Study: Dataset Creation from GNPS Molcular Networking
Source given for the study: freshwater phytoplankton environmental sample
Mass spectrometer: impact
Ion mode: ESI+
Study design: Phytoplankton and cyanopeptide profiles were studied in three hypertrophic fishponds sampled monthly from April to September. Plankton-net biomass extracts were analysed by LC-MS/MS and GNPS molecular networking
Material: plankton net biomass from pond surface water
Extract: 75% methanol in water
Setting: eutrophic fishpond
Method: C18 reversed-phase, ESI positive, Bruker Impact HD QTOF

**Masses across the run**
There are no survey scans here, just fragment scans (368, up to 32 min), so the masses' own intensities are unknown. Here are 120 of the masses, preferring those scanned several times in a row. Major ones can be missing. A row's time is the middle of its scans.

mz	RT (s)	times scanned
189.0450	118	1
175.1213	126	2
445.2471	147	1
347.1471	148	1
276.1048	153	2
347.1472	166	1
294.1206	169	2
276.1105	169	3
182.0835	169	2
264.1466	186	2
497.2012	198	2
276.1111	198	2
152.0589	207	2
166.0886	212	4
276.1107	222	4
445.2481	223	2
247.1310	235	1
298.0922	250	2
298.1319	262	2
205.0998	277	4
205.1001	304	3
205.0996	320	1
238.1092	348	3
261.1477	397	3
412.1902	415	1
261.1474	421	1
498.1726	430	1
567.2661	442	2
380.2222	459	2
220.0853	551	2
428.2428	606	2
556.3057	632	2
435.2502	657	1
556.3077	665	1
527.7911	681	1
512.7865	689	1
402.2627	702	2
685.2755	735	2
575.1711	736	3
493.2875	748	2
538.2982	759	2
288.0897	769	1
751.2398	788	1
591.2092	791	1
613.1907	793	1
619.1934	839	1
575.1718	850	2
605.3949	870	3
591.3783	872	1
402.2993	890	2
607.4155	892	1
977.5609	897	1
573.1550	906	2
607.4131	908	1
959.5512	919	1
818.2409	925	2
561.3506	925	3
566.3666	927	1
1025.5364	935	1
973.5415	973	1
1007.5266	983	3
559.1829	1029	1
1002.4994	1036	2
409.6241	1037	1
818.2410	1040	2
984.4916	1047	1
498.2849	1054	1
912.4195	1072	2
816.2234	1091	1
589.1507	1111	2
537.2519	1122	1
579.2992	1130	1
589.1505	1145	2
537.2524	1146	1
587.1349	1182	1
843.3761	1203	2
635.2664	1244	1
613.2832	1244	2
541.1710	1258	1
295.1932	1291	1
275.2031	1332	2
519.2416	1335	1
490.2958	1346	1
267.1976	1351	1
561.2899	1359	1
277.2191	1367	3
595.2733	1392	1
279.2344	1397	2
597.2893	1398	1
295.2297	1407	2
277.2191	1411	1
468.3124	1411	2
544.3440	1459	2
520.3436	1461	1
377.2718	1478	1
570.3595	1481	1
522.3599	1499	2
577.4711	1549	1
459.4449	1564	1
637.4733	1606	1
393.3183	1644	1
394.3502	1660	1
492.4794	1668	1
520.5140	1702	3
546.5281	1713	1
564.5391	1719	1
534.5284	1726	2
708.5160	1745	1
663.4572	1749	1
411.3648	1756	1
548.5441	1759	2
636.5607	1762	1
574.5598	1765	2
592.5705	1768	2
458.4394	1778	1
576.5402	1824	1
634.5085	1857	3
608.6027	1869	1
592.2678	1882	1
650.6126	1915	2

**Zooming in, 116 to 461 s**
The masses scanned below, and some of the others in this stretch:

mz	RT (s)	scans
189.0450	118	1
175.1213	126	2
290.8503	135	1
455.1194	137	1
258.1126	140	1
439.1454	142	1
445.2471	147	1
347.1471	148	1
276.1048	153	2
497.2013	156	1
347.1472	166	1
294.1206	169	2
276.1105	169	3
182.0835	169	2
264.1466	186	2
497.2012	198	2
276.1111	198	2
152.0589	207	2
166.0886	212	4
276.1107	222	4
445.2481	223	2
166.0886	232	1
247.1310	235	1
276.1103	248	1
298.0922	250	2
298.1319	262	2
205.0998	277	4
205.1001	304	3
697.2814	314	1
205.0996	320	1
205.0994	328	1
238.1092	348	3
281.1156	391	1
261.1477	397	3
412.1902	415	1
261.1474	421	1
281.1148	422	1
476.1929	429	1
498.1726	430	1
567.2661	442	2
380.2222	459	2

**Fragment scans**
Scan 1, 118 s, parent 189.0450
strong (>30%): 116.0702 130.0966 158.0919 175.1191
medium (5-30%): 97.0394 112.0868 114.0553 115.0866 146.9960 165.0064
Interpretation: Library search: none. No formula scored well. Losses from the precursor: C3H6 to 146.9960. Low-mass fragments fit 116.0702 C5H10NO2+, 114.0553 C5H8NO2+, 97.0394 C4H5N2O+.

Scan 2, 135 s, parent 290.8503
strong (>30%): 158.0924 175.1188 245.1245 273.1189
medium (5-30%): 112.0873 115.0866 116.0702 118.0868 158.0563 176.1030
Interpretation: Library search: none. No formula scored well.

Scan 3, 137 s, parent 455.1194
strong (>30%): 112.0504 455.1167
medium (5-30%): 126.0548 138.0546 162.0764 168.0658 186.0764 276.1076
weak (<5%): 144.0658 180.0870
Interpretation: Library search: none. Tentative formulas, best first: C16H19N6O10+, score 0.10. Low-mass fragments fit 168.0658 C8H10NO3+, 144.0658 C6H10NO3+, 112.0504 C4H6N3O+.

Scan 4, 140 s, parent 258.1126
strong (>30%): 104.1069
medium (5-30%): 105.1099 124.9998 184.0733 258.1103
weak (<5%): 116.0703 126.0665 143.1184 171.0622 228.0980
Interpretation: [M+H]+ of Glycero-3-phosphocholine (C8H20NO6P); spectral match. C(COP(=O)([O-])OCC(O)CO)[N+](C)(C)C Regioisomers cannot be ruled out by MS2.
Peak formulas, by exact mass: 104.1069 C5H14NO+ loss of C3H7O5P; 124.9998 C2H6O4P+ loss of C6H15NO2; 184.0733 C5H15NO4P+ loss of C3H6O2; 258.1103 C8H21NO6P+ (precursor)

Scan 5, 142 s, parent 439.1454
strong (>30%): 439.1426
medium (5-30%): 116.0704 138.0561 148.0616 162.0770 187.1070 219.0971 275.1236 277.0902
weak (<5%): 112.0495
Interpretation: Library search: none. No formula scored well. Losses from the precursor: C6H10O5 to 277.0902. Low-mass fragments fit 116.0704 C5H10NO2+.

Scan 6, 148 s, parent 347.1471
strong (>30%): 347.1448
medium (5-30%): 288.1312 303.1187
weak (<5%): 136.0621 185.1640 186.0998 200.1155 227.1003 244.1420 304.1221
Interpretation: [M+H]+ of C14H22N2O8, probably Porphyra-334, COC1=C(NC(C(=O)O)C(C)O)CC(O)(CO)CC1=NCC(=O)O. Estimated probability 0.70. Class: Carboxylic acids and derivatives.
Peak formulas, by exact mass: 185.1640 C10H21N2O+ loss of C4H2O7; 288.1312 C12H20N2O6+•; 303.1187 C12H19N2O7+ loss of C2H4O; 347.1448 C14H23N2O8+ (precursor)
Possible structures for C14H22N2O8 [M+H]+ (probability): 0.70 Porphyra-334, COC1=C(NC(C(=O)O)C(C)O)CC(O)(CO)CC1=NCC(=O)O; 0.30 other

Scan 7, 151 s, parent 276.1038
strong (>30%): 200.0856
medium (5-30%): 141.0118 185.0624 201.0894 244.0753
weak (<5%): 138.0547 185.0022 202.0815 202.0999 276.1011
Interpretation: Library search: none. Tentative formulas, best first: C10H18N3O4S+, score 0.70. If right, neutral C10H17N3O4S, [M+H]+. If C10H18N3O4S+: assigned ions: 244.0753 C9H14N3O3S+, 202.0999 C8H16N3OS+, 200.0856 C8H14N3OS+, 185.0624 C9H13O2S+, 141.0118 C5H5N2OS+. Losses from the precursor: CH4O to 244.0753.

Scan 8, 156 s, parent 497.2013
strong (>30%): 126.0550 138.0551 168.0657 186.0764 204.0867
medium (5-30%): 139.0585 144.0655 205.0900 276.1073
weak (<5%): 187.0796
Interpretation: C19H32N2O13, seen as [M+H]+. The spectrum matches (NAG)(NAM)-None, CC(=O)NC1C(OC2C(CO)OC(O)C(NC(C)=O)C2OC(C)C(=O)O)OC(CO)C(O)C1O (MSI level 2). No standard was run, so an isomer is possible.
Peak formulas, by exact mass: 126.0550 C6H8NO2+; 138.0551 C7H8NO2+; 144.0655 C6H10NO3+; 168.0657 C8H10NO3+; 186.0764 C8H12NO4+; 204.0867 C8H14NO5+ HexNAc oxonium

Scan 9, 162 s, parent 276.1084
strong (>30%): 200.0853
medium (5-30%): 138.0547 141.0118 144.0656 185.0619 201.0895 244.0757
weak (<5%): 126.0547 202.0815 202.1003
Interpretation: Tentative composition C11H18NO7+. This scan alone may not settle the call. Some main peaks are unassigned, so the spectrum may be mixed.

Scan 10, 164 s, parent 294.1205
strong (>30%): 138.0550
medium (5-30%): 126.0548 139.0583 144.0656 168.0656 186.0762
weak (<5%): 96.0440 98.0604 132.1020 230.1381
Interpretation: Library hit: N-Acetylmuramic Acid; C11H19NO8; [M+H]+; CC(O)=NC1C(O)OC(CO)C(O)C1OC(C)C(=O)O.
Peak formulas, by exact mass: 96.0440 C5H6NO+ loss of C6H14O7; 98.0604 C5H8NO+ loss of C6H12O7; 126.0548 C6H8NO2+ loss of C5H12O6; 138.0550 C7H8NO2+; 144.0656 C6H10NO3+ loss of C5H10O5; 168.0656 C8H10NO3+; 186.0762 C8H12NO4+ loss of C3H8O4

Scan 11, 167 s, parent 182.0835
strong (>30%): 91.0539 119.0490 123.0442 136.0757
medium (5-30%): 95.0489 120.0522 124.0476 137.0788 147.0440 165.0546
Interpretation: Best structure, with high confidence: Tyrosine, NC(Cc1ccc(O)cc1)C(=O)O (C9H11NO3, [M+H]+). Estimated probability 0.91. Class: Carboxylic acids and derivatives.
Peak formulas, by exact mass: 91.0539 C7H7+ benzyl/tropylium; 95.0489 C6H7O+ loss of C3H5NO2; 119.0490 C8H7O+ loss of CH5NO2; 123.0442 C7H7O2+ loss of C2H5NO; 136.0757 C8H10NO+ tyrosine immonium; 147.0440 C9H7O2+ loss of H2O + NH3; 165.0546 C9H9O3+ loss of NH3
Possible structures for C9H11NO3 [M+H]+ (probability): 0.91 Tyrosine, NC(Cc1ccc(O)cc1)C(=O)O; 0.09 other

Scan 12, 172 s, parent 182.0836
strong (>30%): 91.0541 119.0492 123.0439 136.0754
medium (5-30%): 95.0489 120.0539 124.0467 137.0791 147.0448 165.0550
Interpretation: Best structure, with high confidence: Tyrosine, NC(Cc1ccc(O)cc1)C(=O)O (C9H11NO3, [M+H]+). Estimated probability 0.90. Class: Carboxylic acids and derivatives.
Peak formulas, by exact mass: 91.0541 C7H7+ benzyl/tropylium; 95.0489 C6H7O+ loss of C3H5NO2; 119.0492 C8H7O+ loss of CH5NO2; 123.0439 C7H7O2+ loss of C2H5NO; 136.0754 C8H10NO+ tyrosine immonium; 147.0448 C9H7O2+ loss of H2O + NH3; 165.0550 C9H9O3+ loss of NH3
Possible structures for C9H11NO3 [M+H]+ (probability): 0.90 Tyrosine, NC(Cc1ccc(O)cc1)C(=O)O; 0.10 other

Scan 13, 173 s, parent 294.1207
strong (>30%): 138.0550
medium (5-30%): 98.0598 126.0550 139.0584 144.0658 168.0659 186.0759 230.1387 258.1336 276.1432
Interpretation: Putatively N-Acetylmuramic Acid (C11H19NO8, [M+H]+): CC(O)=NC1C(O)OC(CO)C(O)C1OC(C)C(=O)O.
Peak formulas, by exact mass: 98.0598 C5H8NO+ loss of C6H12O7; 126.0550 C6H8NO2+ loss of C5H12O6; 138.0550 C7H8NO2+; 144.0658 C6H10NO3+ loss of C5H10O5; 168.0659 C8H10NO3+; 186.0759 C8H12NO4+ loss of C3H8O4

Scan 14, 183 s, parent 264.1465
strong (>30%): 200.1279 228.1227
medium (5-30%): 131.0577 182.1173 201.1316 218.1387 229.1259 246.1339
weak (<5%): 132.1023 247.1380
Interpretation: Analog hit: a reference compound | CC(C)CC(NC(C=O)C(O)C(O)C(O)CO)C(=O)O | [M+H]+ | delta -30.0106 | -CH2O. 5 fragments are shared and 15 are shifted. Ion C11H22NO6+, neutral C11H21NO6. The formula is firmer than the structure.
Peak formulas, by exact mass: 132.1023 C6H14NO2+ loss of C5H8O4; 182.1173 C10H16NO2+; 200.1279 C10H18NO3+ loss of CH2O2 + H2O; 218.1387 C10H20NO4+ loss of CH2O2; 228.1227 C11H18NO4+ loss of 2 H2O; 246.1339 C11H20NO5+ loss of H2O

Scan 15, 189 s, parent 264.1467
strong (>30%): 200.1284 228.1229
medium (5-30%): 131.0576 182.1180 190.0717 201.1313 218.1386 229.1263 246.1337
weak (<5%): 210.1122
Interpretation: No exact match. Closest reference: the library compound, CC(C)CC(NC(C=O)C(O)C(O)C(O)CO)C(=O)O ([M+H]+ 294.1547), shifted by -30.0106 (-CH2O). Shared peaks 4, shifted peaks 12. Ion C11H22NO6+, neutral C11H21NO6. The scaffold is a hypothesis.
Peak formulas, by exact mass: 182.1180 C10H16NO2+; 190.0717 C7H12NO5+ loss of C4H10O; 200.1284 C10H18NO3+ loss of CH2O2 + H2O; 210.1122 C11H16NO3+ loss of 3 H2O; 218.1386 C10H20NO4+ loss of CH2O2; 228.1229 C11H18NO4+ loss of 2 H2O; 246.1337 C11H20NO5+ loss of H2O

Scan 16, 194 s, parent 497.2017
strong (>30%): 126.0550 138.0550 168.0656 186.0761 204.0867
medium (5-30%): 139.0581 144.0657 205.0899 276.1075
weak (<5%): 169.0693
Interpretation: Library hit: (NAG)(NAM)-None; C19H32N2O13; [M+H]+; O=C(O)C(C)OC1C(NC(C)=O)C(O)OC(CO)C1OC1OC(CO)C(O)C(O)C1NC(C)=O.
Peak formulas, by exact mass: 126.0550 C6H8NO2+; 138.0550 C7H8NO2+; 144.0657 C6H10NO3+; 168.0656 C8H10NO3+; 186.0761 C8H12NO4+; 204.0867 C8H14NO5+ HexNAc oxonium

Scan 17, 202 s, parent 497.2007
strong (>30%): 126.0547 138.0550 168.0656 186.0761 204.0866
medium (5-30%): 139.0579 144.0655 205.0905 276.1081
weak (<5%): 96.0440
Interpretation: Level 2: (NAG)(NAM)-None | C19H32N2O13 | [M+H]+ | N(C(C)=O)C1C(O)OC(CO)C(OC2OC(CO)C(O)C(O)C2NC(C)=O)C1OC(C)C(=O)O. Belongs to Organooxygen compounds.
Peak formulas, by exact mass: 126.0547 C6H8NO2+; 138.0550 C7H8NO2+; 144.0655 C6H10NO3+; 168.0656 C8H10NO3+; 186.0761 C8H12NO4+; 204.0866 C8H14NO5+ HexNAc oxonium

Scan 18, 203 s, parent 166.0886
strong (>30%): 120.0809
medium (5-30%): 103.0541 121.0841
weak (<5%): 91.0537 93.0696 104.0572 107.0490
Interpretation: Best structure, with high confidence: Phenylalanine, NC(Cc1ccccc1)C(=O)O (C9H11NO2, [M+H]+). Estimated probability 0.94. Class: Carboxylic acids and derivatives.
Peak formulas, by exact mass: 103.0541 C8H7+ loss of CH5NO2; 120.0809 C8H10N+ phenylalanine immonium
Possible structures for C9H11NO2 [M+H]+ (probability): 0.94 Phenylalanine, NC(Cc1ccccc1)C(=O)O; 0.06 other

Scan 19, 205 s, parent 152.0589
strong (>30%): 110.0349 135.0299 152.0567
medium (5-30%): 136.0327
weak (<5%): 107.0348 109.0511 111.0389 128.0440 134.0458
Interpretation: The ion is C5H6N5O+. Estimated probability 1.00. Class: Imidazopyrimidines.
Peak formulas, by exact mass: 109.0511 C4H5N4+ loss of HNCO; 110.0349 C4H4N3O+ loss of CH2N2; 135.0299 C5H3N4O+ loss of NH3; 152.0567 C5H6N5O+ (precursor)

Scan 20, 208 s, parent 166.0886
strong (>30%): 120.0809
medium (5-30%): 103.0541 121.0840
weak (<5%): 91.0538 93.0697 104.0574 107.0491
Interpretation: Best structure, with high confidence: Phenylalanine, NC(Cc1ccccc1)C(=O)O (C9H11NO2, [M+H]+). Estimated probability 0.94.
Peak formulas, by exact mass: 103.0541 C8H7+ loss of CH5NO2; 120.0809 C8H10N+ phenylalanine immonium
Possible structures for C9H11NO2 [M+H]+ (probability): 0.94 Phenylalanine, NC(Cc1ccccc1)C(=O)O; 0.06 other

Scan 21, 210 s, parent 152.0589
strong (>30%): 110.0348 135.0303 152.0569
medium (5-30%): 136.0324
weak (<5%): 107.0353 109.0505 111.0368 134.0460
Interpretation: The ion is C5H6N5O+. Estimated probability 1.00.
Peak formulas, by exact mass: 109.0505 C4H5N4+ loss of HNCO; 110.0348 C4H4N3O+ loss of CH2N2; 134.0460 C5H4N5+ loss of H2O; 135.0303 C5H3N4O+ loss of NH3; 152.0569 C5H6N5O+ (precursor)

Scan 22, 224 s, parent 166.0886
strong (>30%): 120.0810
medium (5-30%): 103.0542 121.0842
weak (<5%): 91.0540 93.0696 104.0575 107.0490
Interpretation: Best structure, with high confidence: Phenylalanine, NC(Cc1ccccc1)C(=O)O (C9H11NO2, [M+H]+). Estimated probability 0.94. Class: Carboxylic acids and derivatives.
Peak formulas, by exact mass: 103.0542 C8H7+ loss of CH5NO2; 120.0810 C8H10N+ phenylalanine immonium
Possible structures for C9H11NO2 [M+H]+ (probability): 0.94 Phenylalanine, NC(Cc1ccccc1)C(=O)O; 0.06 other

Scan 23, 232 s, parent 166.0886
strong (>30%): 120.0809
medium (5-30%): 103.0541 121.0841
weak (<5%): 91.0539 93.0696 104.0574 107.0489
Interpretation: Best structure, with high confidence: Phenylalanine, NC(Cc1ccccc1)C(=O)O (C9H11NO2, [M+H]+). Estimated probability 0.94. Class: Carboxylic acids and derivatives.
Peak formulas, by exact mass: 103.0541 C8H7+ loss of CH5NO2; 120.0809 C8H10N+ phenylalanine immonium
Possible structures for C9H11NO2 [M+H]+ (probability): 0.94 Phenylalanine, NC(Cc1ccccc1)C(=O)O; 0.06 other

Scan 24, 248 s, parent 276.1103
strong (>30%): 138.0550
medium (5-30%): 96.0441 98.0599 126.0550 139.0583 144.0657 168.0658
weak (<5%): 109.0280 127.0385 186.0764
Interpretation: The ion is C11H18NO7+. Estimated probability 1.00. Class: Organooxygen compounds.
Peak formulas, by exact mass: 96.0441 C5H6NO+ loss of C6H12O6; 98.0599 C5H8NO+ loss of C6H10O6; 126.0550 C6H8NO2+ loss of C5H10O5; 138.0550 C7H8NO2+ loss of C4H10O5; 144.0657 C6H10NO3+ loss of C5H8O4; 168.0658 C8H10NO3+ loss of C3H8O4; 186.0764 C8H12NO4+ loss of C3H6O3

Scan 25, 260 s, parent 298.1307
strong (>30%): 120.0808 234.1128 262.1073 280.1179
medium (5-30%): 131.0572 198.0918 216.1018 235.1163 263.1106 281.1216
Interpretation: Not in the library, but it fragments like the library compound (O=CC(NC(Cc1ccccc1)C(=O)O)C(O)C(O)C(O)CO) offset by -30.0106 = -CH2O. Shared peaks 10, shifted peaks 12. Ion C14H20NO6+, neutral C14H19NO6. The scaffold is a hypothesis.
Peak formulas, by exact mass: 120.0808 C8H10N+ loss of C6H10O6; 198.0918 C13H12NO+; 216.1018 C13H14NO2+; 234.1128 C13H16NO3+ loss of CH2O2 + H2O; 262.1073 C14H16NO4+ loss of 2 H2O; 280.1179 C14H18NO5+ loss of H2O

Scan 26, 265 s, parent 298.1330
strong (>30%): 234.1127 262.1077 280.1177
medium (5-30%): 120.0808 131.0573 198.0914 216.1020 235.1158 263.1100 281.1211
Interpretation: Likely formula C14H19NO6 ([M+H]+, ion C14H20NO6+). Estimated probability 0.97.
Peak formulas, by exact mass: 120.0808 C8H10N+ loss of C6H10O6; 198.0914 C13H12NO+; 216.1020 C13H14NO2+; 234.1127 C13H16NO3+ loss of CH2O2 + H2O; 262.1077 C14H16NO4+ loss of 2 H2O; 280.1177 C14H18NO5+ loss of H2O
Possible structures for C14H19NO6 [M+H]+ (probability): 0.24 O=C(O)C(Cc1ccccc1)NCC1(O)OCC(O)C1O; 0.19 O=C(O)C(Cc1ccccc1)NCC(=O)C(O)C(O)CO; 0.57 other

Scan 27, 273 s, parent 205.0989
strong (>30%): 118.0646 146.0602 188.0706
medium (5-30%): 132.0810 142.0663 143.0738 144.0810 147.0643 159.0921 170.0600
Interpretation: Putatively Tryptophan (C11H12N2O2, [M+H]+): NC(Cc1c[nH]c2ccccc12)C(=O)O.
Peak formulas, by exact mass: 118.0646 C8H8N+ loss of C3H5NO2; 132.0810 C9H10N+ loss of C2H3NO2; 144.0810 C10H10N+ loss of CH3NO2; 146.0602 C9H8NO+ loss of C2H5NO; 159.0921 C10H11N2+ tryptophan immonium; 170.0600 C11H8NO+ loss of H2O + NH3; 188.0706 C11H10NO2+ loss of NH3

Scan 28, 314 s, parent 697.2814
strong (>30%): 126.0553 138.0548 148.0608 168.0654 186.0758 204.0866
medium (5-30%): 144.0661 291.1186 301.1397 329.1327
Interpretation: Neutral formula C27H44N4O17 ([M+H]+); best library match (NAG)(NAM)-Ae, SMILES CC(=O)NC1C(OC2C(CO)OC(O)C(NC(C)=O)C2OC(C)C(=O)NC(C)C(=O)NC(CCC(=O)O)C(=O)O)OC(CO)C(O)C1O.
Peak formulas, by exact mass: 126.0553 C6H8NO2+; 138.0548 C7H8NO2+; 144.0661 C6H10NO3+; 148.0608 C5H10NO4+; 168.0654 C8H10NO3+; 186.0758 C8H12NO4+; 204.0866 C8H14NO5+ HexNAc oxonium; 291.1186 C11H19N2O7+; 301.1397 C13H21N2O6+

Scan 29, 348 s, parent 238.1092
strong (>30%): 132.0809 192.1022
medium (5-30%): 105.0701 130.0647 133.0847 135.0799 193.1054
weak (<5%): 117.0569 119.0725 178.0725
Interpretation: Tentatively 2-[(2-methoxyacetyl)amino]-3-phenylpropanoic acid, COCC(=O)NC(Cc1ccccc1)C(=O)O or a related isomer (C12H15NO4, [M+H]+). Estimated probability 0.51. Class: Carboxylic acids and derivatives.
Peak formulas, by exact mass: 105.0701 C8H9+ loss of C4H7NO4; 130.0647 C9H8N+ loss of C3H8O4; 132.0809 C9H10N+ loss of C3H6O4; 135.0799 C9H11O+ loss of C3H5NO3; 192.1022 C11H14NO2+ loss of CH2O2
Possible structures for C12H15NO4 [M+H]+ (probability): 0.34 2-[(2-methoxyacetyl)amino]-3-phenylpropanoic acid, COCC(=O)NC(Cc1ccccc1)C(=O)O; 0.05 N-lactoyl-phenylalanine, CC(O)C(=O)NC(Cc1ccccc1)C(=O)O; 0.61 other

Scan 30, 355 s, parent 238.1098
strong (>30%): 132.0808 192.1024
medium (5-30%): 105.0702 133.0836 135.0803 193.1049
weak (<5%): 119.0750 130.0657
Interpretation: Likely formula C12H15NO4 ([M+H]+, ion C12H16NO4+). Estimated probability 0.95. Class: Carboxylic acids and derivatives.
Peak formulas, by exact mass: 105.0702 C8H9+ loss of C4H7NO4; 130.0657 C9H8N+ loss of C3H8O4; 132.0808 C9H10N+ loss of C3H6O4; 135.0803 C9H11O+ loss of C3H5NO3; 192.1024 C11H14NO2+ loss of CH2O2
Possible structures for C12H15NO4 [M+H]+ (probability): 0.22 2-(2-carboxyethylamino)-3-phenylpropanoic acid, O=C(O)CCNC(Cc1ccccc1)C(=O)O (in silico); 0.78 other

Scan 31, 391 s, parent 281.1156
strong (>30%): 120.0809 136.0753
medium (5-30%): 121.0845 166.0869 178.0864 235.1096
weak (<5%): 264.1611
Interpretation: Likely formula C13H16N2O5 ([M+H]+, ion C13H17N2O5+). Estimated probability 0.97.
Peak formulas, by exact mass: 120.0809 C8H10N+ loss of C5H7NO5; 136.0753 C8H10NO+ loss of C5H7NO4; 166.0869 C9H12NO2+ loss of C4H5NO3; 178.0864 C10H12NO2+ loss of C3H5NO3

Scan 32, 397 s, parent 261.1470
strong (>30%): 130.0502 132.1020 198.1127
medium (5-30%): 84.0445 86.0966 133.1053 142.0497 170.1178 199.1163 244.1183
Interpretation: Neutral formula C11H20N2O5 ([M+H]+); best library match gamma-Glutamylleucine, SMILES CC(C)CC(N=C(O)CCC(N)C(=O)O)C(=O)O. Stereochemistry is not determined. (Organic acids and derivatives / Carboxylic acids and derivatives).
Peak formulas, by exact mass: 84.0445 C4H6NO+ loss of C7H15NO4; 86.0966 C5H12N+ loss of C6H9NO5; 130.0502 C5H8NO3+ loss of C6H13NO2; 132.1020 C6H14NO2+ loss of C5H7NO3; 142.0497 C6H8NO3+ loss of C5H13NO2; 170.1178 C9H16NO2+ loss of C2H5NO3; 198.1127 C10H16NO3+ loss of CH5NO2; 244.1183 C11H18NO5+ loss of NH3

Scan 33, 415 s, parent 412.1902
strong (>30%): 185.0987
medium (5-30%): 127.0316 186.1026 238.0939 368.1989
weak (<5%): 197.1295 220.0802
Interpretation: Tentative composition C22H26N3O5+. Some main peaks are unassigned, so the spectrum may be mixed.

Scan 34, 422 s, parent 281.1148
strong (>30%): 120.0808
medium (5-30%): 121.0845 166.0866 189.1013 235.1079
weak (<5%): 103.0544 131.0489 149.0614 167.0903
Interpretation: Tentatively beta-aspartyl-phenylalanine, NC(CC(=O)NC(Cc1ccccc1)C(=O)O)C(=O)O (C13H16N2O5, [M+H]+). Estimated probability 0.54.
Peak formulas, by exact mass: 120.0808 C8H10N+ loss of C5H7NO5; 166.0866 C9H12NO2+ loss of C4H5NO3; 189.1013 C11H13N2O+ loss of C2H4O4; 235.1079 C12H15N2O3+ loss of CH2O2
Possible structures for C13H16N2O5 [M+H]+ (probability): 0.54 beta-aspartyl-phenylalanine, NC(CC(=O)NC(Cc1ccccc1)C(=O)O)C(=O)O; 0.06 Asp-Phe, NC(CC(=O)O)C(=O)NC(Cc1ccccc1)C(=O)O; 0.40 other

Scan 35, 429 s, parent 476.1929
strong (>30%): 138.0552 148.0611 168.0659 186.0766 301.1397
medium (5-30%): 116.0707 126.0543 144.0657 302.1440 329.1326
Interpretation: Tentatively (anNAM)-Ae, CC(=O)NC1C2OCC(O2)C(O)C1OC(C)C(=O)NC(C)C(=O)NC(CCC(=O)O)C(=O)O or a related isomer (C19H29N3O11, [M+H]+). Estimated probability 0.58. Class: Carboxylic acids and derivatives.
Peak formulas, by exact mass: 116.0707 C5H10NO2+; 126.0543 C6H8NO2+; 138.0552 C7H8NO2+; 144.0657 C6H10NO3+; 148.0611 C5H10NO4+; 168.0659 C8H10NO3+; 186.0766 C8H12NO4+; 301.1397 C13H21N2O6+ loss of C6H9NO5
Possible structures for C19H29N3O11 [M+H]+ (probability): 0.18 (anNAM)-Ae, CC(=O)NC1C2OCC(O2)C(O)C1OC(C)C(=O)NC(C)C(=O)NC(CCC(=O)O)C(=O)O; 0.82 other

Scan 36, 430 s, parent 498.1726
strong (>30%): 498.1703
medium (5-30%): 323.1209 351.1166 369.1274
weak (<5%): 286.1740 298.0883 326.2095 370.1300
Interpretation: Tentatively (anNAM)-Ae, CC(=O)NC1C2OCC(O2)C(O)C1OC(C)C(=O)NC(C)C(=O)NC(CCC(=O)O)C(=O)O or a related isomer (C19H29N3O11, [M+Na]+). Estimated probability 0.54. Class: Carboxylic acids and derivatives. Another ion of the same compound would help confirm this.
Peak formulas, by exact mass: 286.1740 C11H25N3NaO4+; 323.1209 C13H20N2NaO6+ loss of C6H9NO5; 351.1166 C14H20N2NaO7+ loss of C5H9NO4; 369.1274 C14H22N2NaO8+ loss of C5H7NO3; 498.1703 C19H29N3NaO11+ (precursor)

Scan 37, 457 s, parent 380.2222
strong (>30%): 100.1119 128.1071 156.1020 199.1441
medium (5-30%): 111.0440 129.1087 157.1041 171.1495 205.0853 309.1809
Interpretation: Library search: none. No formula scored well. Low-mass fragments fit 171.1495 C9H19N2O+, 156.1020 C8H14NO2+, 128.1071 C7H14NO+, 100.1119 C6H14N+.

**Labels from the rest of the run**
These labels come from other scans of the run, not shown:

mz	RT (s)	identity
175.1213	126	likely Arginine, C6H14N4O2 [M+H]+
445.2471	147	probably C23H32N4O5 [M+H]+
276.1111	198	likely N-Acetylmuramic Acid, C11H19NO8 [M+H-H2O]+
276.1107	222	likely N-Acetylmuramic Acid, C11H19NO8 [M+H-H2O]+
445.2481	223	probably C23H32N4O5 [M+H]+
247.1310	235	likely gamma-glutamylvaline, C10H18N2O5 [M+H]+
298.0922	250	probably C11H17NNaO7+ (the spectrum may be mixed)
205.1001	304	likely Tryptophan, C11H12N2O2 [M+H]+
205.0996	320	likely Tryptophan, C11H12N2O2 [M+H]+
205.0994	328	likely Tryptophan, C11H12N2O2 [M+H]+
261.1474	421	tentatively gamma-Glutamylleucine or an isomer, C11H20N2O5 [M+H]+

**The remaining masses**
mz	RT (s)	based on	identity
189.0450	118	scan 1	no label
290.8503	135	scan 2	no label
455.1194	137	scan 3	no label
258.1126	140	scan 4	putatively Glycero-3-phosphocholine, C8H20NO6P [M+H]+
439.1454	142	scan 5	no label
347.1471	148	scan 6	likely Porphyra-334, C14H22N2O8 [M+H]+
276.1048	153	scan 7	no label
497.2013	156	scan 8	putatively (NAG)(NAM)-None, C19H32N2O13 [M+H]+
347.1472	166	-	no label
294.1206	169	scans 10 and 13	putatively N-Acetylmuramic Acid, C11H19NO8 [M+H]+
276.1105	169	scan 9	tentatively C11H18NO7+ (the spectrum may be mixed)
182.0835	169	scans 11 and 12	Tyrosine, C9H11NO3 [M+H]+
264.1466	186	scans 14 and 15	probably C11H21NO6 [M+H]+
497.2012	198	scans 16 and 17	putatively (NAG)(NAM)-None, C19H32N2O13 [M+H]+
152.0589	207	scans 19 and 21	C5H6N5O+
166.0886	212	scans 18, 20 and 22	Phenylalanine, C9H11NO2 [M+H]+
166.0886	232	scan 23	Phenylalanine, C9H11NO2 [M+H]+
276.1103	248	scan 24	C11H18NO7+
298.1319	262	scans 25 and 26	probably C14H19NO6 [M+H]+
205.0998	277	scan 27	putatively Tryptophan, C11H12N2O2 [M+H]+
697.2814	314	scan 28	putatively (NAG)(NAM)-Ae, C27H44N4O17 [M+H]+
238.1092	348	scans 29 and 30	tentatively 2-[(2-methoxyacetyl)amino]-3-phenylpropanoic acid or an isomer, C12H15NO4 [M+H]+
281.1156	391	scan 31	probably C13H16N2O5 [M+H]+
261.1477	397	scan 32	putatively gamma-Glutamylleucine or an isomer, C11H20N2O5 [M+H]+
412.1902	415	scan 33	tentatively C22H26N3O5+ (the spectrum may be mixed)
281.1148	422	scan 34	tentatively beta-aspartyl-phenylalanine, C13H16N2O5 [M+H]+
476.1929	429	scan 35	tentatively (anNAM)-Ae or an isomer, C19H29N3O11 [M+H]+
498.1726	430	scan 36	tentatively (anNAM)-Ae or an isomer, C19H29N3O11 [M+Na]+
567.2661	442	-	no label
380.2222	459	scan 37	no label